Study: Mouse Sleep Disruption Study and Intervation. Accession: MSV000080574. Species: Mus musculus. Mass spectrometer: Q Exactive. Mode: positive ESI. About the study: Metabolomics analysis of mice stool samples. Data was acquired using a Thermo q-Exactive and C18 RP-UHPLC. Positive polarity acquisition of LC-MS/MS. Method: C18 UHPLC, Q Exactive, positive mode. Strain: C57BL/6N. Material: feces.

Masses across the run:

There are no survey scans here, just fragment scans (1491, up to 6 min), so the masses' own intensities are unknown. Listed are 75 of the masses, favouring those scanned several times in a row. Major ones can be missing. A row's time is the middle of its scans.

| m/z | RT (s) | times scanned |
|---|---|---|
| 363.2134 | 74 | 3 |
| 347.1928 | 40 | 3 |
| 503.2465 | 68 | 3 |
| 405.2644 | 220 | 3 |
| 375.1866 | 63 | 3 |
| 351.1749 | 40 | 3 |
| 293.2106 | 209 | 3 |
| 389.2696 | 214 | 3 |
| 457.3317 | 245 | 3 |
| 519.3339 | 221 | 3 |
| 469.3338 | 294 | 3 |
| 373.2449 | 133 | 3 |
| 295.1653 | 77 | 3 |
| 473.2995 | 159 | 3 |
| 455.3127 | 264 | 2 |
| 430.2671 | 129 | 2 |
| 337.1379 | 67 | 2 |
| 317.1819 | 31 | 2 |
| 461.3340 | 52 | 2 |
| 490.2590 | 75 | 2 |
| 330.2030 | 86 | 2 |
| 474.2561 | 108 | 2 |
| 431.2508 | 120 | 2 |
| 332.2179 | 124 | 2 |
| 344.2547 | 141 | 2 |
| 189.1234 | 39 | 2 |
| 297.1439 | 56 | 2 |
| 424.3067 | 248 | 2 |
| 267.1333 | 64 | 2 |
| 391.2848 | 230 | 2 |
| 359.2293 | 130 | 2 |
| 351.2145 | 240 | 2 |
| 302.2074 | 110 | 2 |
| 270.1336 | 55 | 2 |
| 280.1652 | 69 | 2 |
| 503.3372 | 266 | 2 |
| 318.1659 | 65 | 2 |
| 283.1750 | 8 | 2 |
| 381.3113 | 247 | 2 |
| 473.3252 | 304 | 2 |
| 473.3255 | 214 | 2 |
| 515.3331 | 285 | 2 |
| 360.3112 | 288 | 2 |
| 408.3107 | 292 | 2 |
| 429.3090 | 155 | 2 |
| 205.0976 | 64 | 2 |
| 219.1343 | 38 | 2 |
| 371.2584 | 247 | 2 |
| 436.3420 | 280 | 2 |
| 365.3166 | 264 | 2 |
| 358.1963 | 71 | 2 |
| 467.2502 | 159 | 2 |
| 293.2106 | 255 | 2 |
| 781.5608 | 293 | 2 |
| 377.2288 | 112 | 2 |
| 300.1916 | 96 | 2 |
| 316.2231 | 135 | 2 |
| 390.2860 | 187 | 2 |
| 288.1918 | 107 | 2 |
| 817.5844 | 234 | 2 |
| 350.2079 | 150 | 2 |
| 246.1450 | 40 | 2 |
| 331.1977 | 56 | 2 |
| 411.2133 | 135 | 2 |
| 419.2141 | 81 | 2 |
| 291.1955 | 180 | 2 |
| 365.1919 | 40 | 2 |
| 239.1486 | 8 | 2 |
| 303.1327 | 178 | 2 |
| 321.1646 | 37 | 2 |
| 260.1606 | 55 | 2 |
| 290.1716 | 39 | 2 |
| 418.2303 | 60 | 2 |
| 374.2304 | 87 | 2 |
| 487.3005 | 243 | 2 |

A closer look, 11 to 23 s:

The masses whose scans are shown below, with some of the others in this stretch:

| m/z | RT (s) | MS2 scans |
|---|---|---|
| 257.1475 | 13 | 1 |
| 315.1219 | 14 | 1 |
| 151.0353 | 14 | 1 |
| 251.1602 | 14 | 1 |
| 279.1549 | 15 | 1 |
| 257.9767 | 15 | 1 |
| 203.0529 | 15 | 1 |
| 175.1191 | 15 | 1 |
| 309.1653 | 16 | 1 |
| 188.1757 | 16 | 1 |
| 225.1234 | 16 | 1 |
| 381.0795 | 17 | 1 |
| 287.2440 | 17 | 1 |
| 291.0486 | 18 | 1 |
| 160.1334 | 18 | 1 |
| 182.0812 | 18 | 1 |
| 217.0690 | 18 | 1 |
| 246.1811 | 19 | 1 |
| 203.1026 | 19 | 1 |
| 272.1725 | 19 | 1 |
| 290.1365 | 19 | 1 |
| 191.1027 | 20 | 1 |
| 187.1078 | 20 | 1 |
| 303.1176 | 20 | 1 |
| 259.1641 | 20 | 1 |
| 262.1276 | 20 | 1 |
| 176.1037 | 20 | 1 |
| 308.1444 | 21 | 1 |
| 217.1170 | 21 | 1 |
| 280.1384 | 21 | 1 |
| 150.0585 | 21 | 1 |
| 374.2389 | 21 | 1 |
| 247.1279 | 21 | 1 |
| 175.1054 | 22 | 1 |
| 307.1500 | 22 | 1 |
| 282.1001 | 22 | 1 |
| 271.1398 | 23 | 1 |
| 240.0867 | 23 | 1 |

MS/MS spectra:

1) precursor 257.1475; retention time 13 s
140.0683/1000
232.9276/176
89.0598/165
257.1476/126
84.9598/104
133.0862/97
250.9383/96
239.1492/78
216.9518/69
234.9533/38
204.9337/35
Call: Assigned product ions: 140.0683 C5H11NNaO2+, 133.0862 C6H13O3+, 89.0598 C4H9O2+. Ion formula C10H22N2NaO4+; adduct and structure open.

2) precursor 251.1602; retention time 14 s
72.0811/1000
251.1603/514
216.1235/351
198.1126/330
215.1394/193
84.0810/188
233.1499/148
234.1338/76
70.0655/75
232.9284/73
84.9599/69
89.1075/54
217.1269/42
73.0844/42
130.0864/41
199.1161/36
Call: Fragment formulas: 216.1235 C10H18NO4+, 72.0811 C4H10N+. Likely formula C10H22N2O5 ([M+H]+, ion C10H23N2O5+).
Candidates for C10H22N2O5 [M+H]+, with the chance of each: NCCCCNCC(=O)C(O)C(O)C(O)CO (in silico) 5%; NCCCCNC1C(O)OC(CO)C(O)C1O (in silico) 4%; NCCCCNCC1(O)OC(CO)C(O)C1O (in silico) 4%; NCCCCNC(C=O)C(O)C(O)C(O)CO (in silico) 3%; none of these 84%

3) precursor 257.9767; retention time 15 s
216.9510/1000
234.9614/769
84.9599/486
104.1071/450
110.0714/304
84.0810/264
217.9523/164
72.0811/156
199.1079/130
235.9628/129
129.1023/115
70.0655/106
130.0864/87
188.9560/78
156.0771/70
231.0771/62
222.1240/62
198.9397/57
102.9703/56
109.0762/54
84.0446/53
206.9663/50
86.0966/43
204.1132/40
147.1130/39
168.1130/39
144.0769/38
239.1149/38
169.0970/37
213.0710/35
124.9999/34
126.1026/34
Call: Reads as inorganic or metal-containing ion. This scan alone may not settle the call.

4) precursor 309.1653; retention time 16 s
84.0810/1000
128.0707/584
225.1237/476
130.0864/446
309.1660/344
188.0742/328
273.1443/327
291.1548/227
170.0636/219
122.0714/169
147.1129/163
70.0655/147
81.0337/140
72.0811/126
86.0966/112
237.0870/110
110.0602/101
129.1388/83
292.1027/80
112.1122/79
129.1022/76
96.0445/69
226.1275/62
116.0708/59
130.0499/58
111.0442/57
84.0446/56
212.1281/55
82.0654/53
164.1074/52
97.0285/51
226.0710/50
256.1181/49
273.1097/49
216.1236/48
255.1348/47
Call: Assigned product ions: 273.1443 C12H21N2O5+, 225.1237 C11H17N2O3+, 128.0707 C6H10NO2+, 84.0810 C5H10N+. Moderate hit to fructosyl-lysine, NC(CCCCNCC(=O)C(O)C(O)C(O)CO)C(=O)O; C12H24N2O7 as [M+H]+. The formula is firmer than the structure.

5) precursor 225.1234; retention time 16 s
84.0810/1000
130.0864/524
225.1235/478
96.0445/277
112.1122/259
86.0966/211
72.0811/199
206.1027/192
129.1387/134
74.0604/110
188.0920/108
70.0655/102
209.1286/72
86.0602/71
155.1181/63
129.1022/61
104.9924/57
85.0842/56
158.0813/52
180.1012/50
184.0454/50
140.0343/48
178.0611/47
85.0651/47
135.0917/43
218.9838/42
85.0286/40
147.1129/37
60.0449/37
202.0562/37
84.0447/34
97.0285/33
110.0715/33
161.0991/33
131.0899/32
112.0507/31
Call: Fragment formulas: 96.0445 C5H6NO+, 84.0810 C5H10N+. Ion formula C11H17N2O3+; adduct and structure open. Class: Carboxylic acids and derivatives.
Candidates, with the chance of each: 2-amino-6-(3-hydroxypyridin-1-ium-1-yl)hexanoic acid, NC(CCCC[n+]1cccc(O)c1)C(=O)O as [M]+ 9%; NC(CCCCN=Cc1ccco1)C(=O)O as [M+H]+ (in silico) 3%; none of these 88%

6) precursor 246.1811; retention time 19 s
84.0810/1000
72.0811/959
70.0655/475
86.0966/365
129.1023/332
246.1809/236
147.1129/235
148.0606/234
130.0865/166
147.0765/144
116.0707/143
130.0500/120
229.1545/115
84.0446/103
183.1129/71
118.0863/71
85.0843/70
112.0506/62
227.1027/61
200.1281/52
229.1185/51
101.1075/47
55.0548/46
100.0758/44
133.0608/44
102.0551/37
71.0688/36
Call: Assigned product ions: 84.0810 C5H10N+, 72.0811 C4H10N+, 70.0655 C4H8N+. Likely formula C11H23N3O3 ([M+H]+, ion C11H24N3O3+).
Candidates for C11H23N3O3 [M+H]+, with the chance of each: Valyllysine, CC(C)C(N)C(=O)NC(CCCCN)C(=O)O 39%; Lysylvaline, CC(C)C(NC(=O)C(N)CCCCN)C(=O)O 5%; none of these 56%

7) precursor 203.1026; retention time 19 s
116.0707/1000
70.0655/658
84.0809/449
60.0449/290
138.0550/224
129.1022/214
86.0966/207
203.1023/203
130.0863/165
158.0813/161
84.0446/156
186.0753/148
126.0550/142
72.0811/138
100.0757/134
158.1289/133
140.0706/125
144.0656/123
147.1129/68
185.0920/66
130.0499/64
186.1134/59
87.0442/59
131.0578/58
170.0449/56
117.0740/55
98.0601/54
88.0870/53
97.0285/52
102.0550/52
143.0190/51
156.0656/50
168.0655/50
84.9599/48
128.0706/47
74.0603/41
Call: Neutral losses: NH3 to 186.0753, CH3NO to 158.0813, C2H2O3 to 129.1022. Peaks explained: 116.0707 C5H10NO2+, 70.0655 C4H8N+. Tentatively Ser-Pro, NC(CO)C(=O)N1CCCC1C(=O)O or a related isomer (C8H14N2O4, [M+H]+).

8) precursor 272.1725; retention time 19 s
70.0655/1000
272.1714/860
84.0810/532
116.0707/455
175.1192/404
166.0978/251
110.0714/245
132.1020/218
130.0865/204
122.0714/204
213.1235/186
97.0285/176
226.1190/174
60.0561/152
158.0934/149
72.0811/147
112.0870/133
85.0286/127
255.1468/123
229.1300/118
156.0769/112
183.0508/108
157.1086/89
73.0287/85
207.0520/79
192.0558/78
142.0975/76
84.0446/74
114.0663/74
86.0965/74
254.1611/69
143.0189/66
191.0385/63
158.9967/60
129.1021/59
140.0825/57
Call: Assigned product ions: 175.1192 C6H15N4O2+, 116.0707 C5H10NO2+, 84.0810 C5H10N+, 70.0655 C4H8N+. Likely formula C11H21N5O3 ([M+H]+, ion C11H22N5O3+).
Candidates for C11H21N5O3 [M+H]+, with the chance of each: NC(N)=NCCCC(N)C(=O)N1CCCC1C(=O)O 10%; Prolylarginine, N=C(N)NCCCC(NC(=O)C1CCCN1)C(=O)O 4%; none of these 86%

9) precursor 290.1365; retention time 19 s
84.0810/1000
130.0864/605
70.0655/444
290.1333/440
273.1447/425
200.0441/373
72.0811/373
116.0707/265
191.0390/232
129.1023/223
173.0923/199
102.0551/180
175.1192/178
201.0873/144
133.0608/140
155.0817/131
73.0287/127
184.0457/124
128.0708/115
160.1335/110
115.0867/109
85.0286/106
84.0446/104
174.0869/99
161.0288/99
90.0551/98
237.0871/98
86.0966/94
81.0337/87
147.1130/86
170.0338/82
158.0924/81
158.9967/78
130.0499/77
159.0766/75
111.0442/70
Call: Best ion formula, uncertain: C11H20N3O6+. This scan alone may not settle the call.

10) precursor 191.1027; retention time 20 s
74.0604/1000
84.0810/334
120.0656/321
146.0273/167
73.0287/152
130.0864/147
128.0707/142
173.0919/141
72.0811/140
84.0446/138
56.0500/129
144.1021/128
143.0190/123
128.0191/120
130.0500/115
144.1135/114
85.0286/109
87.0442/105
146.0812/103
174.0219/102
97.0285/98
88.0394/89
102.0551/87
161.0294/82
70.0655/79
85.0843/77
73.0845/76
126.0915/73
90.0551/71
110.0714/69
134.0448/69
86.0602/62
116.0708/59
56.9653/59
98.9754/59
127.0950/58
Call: Peaks explained: 128.0707 C6H10NO2+, 84.0810 C5H10N+, 74.0604 C3H8NO+, 73.0287 C3H5O2+. Likely formula C7H14N2O4 ([M+H]+, ion C7H15N2O4+).
Candidates for C7H14N2O4 [M+H]+, with the chance of each: alanyl-threonine, CC(N)C(=O)NC(C(=O)O)C(C)O 41%; none of these 59%

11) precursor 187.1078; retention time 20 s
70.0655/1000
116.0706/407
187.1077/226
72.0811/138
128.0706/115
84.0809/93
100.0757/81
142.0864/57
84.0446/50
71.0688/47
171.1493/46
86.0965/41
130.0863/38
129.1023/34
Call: Assigned ions: 116.0706 C5H10NO2+, 72.0811 C4H10N+, 70.0655 C4H8N+. Likely formula C8H14N2O3 ([M+H]+, ion C8H15N2O3+).
Candidates for C8H14N2O3 [M+H]+, with the chance of each: Alanyl-proline, CC(N)C(=O)N1CCCC1C(=O)O 47%; 1-[2-(methylamino)acetyl]pyrrolidine-2-carboxylic acid, CNCC(=O)N1CCCC1C(=O)O 4%; none of these 49%

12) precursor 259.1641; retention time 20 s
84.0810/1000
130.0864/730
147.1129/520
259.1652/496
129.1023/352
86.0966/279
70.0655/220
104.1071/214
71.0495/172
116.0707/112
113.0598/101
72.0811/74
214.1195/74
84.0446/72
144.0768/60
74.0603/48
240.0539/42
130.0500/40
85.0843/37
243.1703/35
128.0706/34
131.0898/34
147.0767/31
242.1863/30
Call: Assigned ions: 147.1129 C6H15N2O2+, 129.1023 C6H13N2O+, 84.0810 C5H10N+. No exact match. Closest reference: Lys-C4:0, CCCC(=O)NC(CCCCN)C(=O)O ([M+H]+ 217.1547), shifted by +42.0106 (+C2H2O). That gives C12H22N2O4 ([M+H]+). The link is tentative.

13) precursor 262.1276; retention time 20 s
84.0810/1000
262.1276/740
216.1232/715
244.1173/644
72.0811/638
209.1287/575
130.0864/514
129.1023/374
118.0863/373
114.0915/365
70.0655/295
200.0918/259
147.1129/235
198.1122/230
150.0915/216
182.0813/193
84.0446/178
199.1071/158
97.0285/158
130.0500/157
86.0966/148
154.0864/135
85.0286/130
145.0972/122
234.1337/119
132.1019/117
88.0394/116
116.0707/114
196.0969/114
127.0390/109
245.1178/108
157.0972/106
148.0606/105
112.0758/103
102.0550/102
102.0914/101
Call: Fragments: 216.1232 C10H18NO4+, 84.0810 C5H10N+. Ion formula C11H20NO6+; adduct and structure open. Class: Carboxylic acids and derivatives.

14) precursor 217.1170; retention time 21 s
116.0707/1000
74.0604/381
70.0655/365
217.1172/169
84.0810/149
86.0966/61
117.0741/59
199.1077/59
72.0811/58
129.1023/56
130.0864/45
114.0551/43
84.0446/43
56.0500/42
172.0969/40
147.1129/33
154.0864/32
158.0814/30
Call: Peaks explained: 116.0707 C5H10NO2+, 84.0810 C5H10N+, 74.0604 C3H8NO+, 70.0655 C4H8N+. Likely formula C9H16N2O4 ([M+H]+, ion C9H17N2O4+).
Candidates for C9H16N2O4 [M+H]+, with the chance of each: H-thr-pro-oh, CC(O)C(N)C(=O)N1CCCC1C(=O)O 46%; none of these 54%

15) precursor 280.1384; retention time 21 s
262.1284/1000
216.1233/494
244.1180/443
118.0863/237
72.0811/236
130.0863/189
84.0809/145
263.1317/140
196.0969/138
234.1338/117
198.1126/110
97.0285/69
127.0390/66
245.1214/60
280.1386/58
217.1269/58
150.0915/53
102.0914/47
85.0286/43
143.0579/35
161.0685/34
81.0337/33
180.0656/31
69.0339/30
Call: Assigned product ions: 262.1284 C11H20NO6+, 244.1180 C11H18NO5+, 216.1233 C10H18NO4+, 118.0863 C5H12NO2+. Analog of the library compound (CC(C)(C)C(N)C(=O)OCC(=O)C(O)C(O)C(O)CO); mass difference -14.0157, -CH2. Formula C11H21NO7, [M+H]+. The formula is firmer than the structure.

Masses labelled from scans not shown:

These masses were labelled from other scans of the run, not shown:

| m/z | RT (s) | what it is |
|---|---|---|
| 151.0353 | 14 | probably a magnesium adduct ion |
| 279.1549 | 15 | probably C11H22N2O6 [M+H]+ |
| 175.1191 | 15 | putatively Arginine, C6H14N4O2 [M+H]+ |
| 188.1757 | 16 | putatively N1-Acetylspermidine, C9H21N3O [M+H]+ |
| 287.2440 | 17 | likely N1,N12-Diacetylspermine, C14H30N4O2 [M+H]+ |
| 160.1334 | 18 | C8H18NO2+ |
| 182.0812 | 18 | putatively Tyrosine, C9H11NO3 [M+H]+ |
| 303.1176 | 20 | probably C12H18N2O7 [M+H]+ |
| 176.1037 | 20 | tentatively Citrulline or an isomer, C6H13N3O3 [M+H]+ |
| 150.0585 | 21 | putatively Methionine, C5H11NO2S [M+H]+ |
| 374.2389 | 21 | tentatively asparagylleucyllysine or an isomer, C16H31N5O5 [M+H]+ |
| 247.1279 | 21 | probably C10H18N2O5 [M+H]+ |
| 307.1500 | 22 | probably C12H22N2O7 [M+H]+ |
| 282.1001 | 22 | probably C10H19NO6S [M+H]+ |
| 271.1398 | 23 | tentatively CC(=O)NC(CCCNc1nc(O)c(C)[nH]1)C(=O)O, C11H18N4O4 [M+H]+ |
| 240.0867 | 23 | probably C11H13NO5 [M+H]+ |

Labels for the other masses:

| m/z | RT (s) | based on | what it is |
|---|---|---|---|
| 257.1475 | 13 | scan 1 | C10H22N2NaO4+ |
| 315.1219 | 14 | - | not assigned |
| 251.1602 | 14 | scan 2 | probably C10H22N2O5 [M+H]+ |
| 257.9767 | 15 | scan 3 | probably an inorganic or metal-containing ion |
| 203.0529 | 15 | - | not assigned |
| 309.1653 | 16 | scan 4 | tentatively fructosyl-lysine or an isomer, C12H24N2O7 [M+H]+ |
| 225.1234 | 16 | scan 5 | C11H17N2O3+ |
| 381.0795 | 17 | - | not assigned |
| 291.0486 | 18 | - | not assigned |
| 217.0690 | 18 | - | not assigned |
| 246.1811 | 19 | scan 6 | probably C11H23N3O3 [M+H]+ |
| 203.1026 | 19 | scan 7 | tentatively Ser-Pro or an isomer, C8H14N2O4 [M+H]+ |
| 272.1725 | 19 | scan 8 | probably C11H21N5O3 [M+H]+ |
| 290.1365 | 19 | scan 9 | tentatively C11H20N3O6+ |
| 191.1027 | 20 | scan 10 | probably C7H14N2O4 [M+H]+ |
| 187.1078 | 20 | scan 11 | probably C8H14N2O3 [M+H]+ |
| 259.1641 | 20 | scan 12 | probably C12H22N2O4 [M+H]+ |
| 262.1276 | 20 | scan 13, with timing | probably [M+H-H2O]+ of the molecule that gives 280.1384 (C11H21NO7) |
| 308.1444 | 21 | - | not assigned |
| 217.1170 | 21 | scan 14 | probably C9H16N2O4 [M+H]+ |
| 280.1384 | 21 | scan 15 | probably C11H21NO7 [M+H]+ |
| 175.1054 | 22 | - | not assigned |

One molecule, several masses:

- At 21 s, 2 masses probably come from one molecule, C11H21NO7: 280.1384 [M+H]+ and 262.1276 [M+H-H2O]+.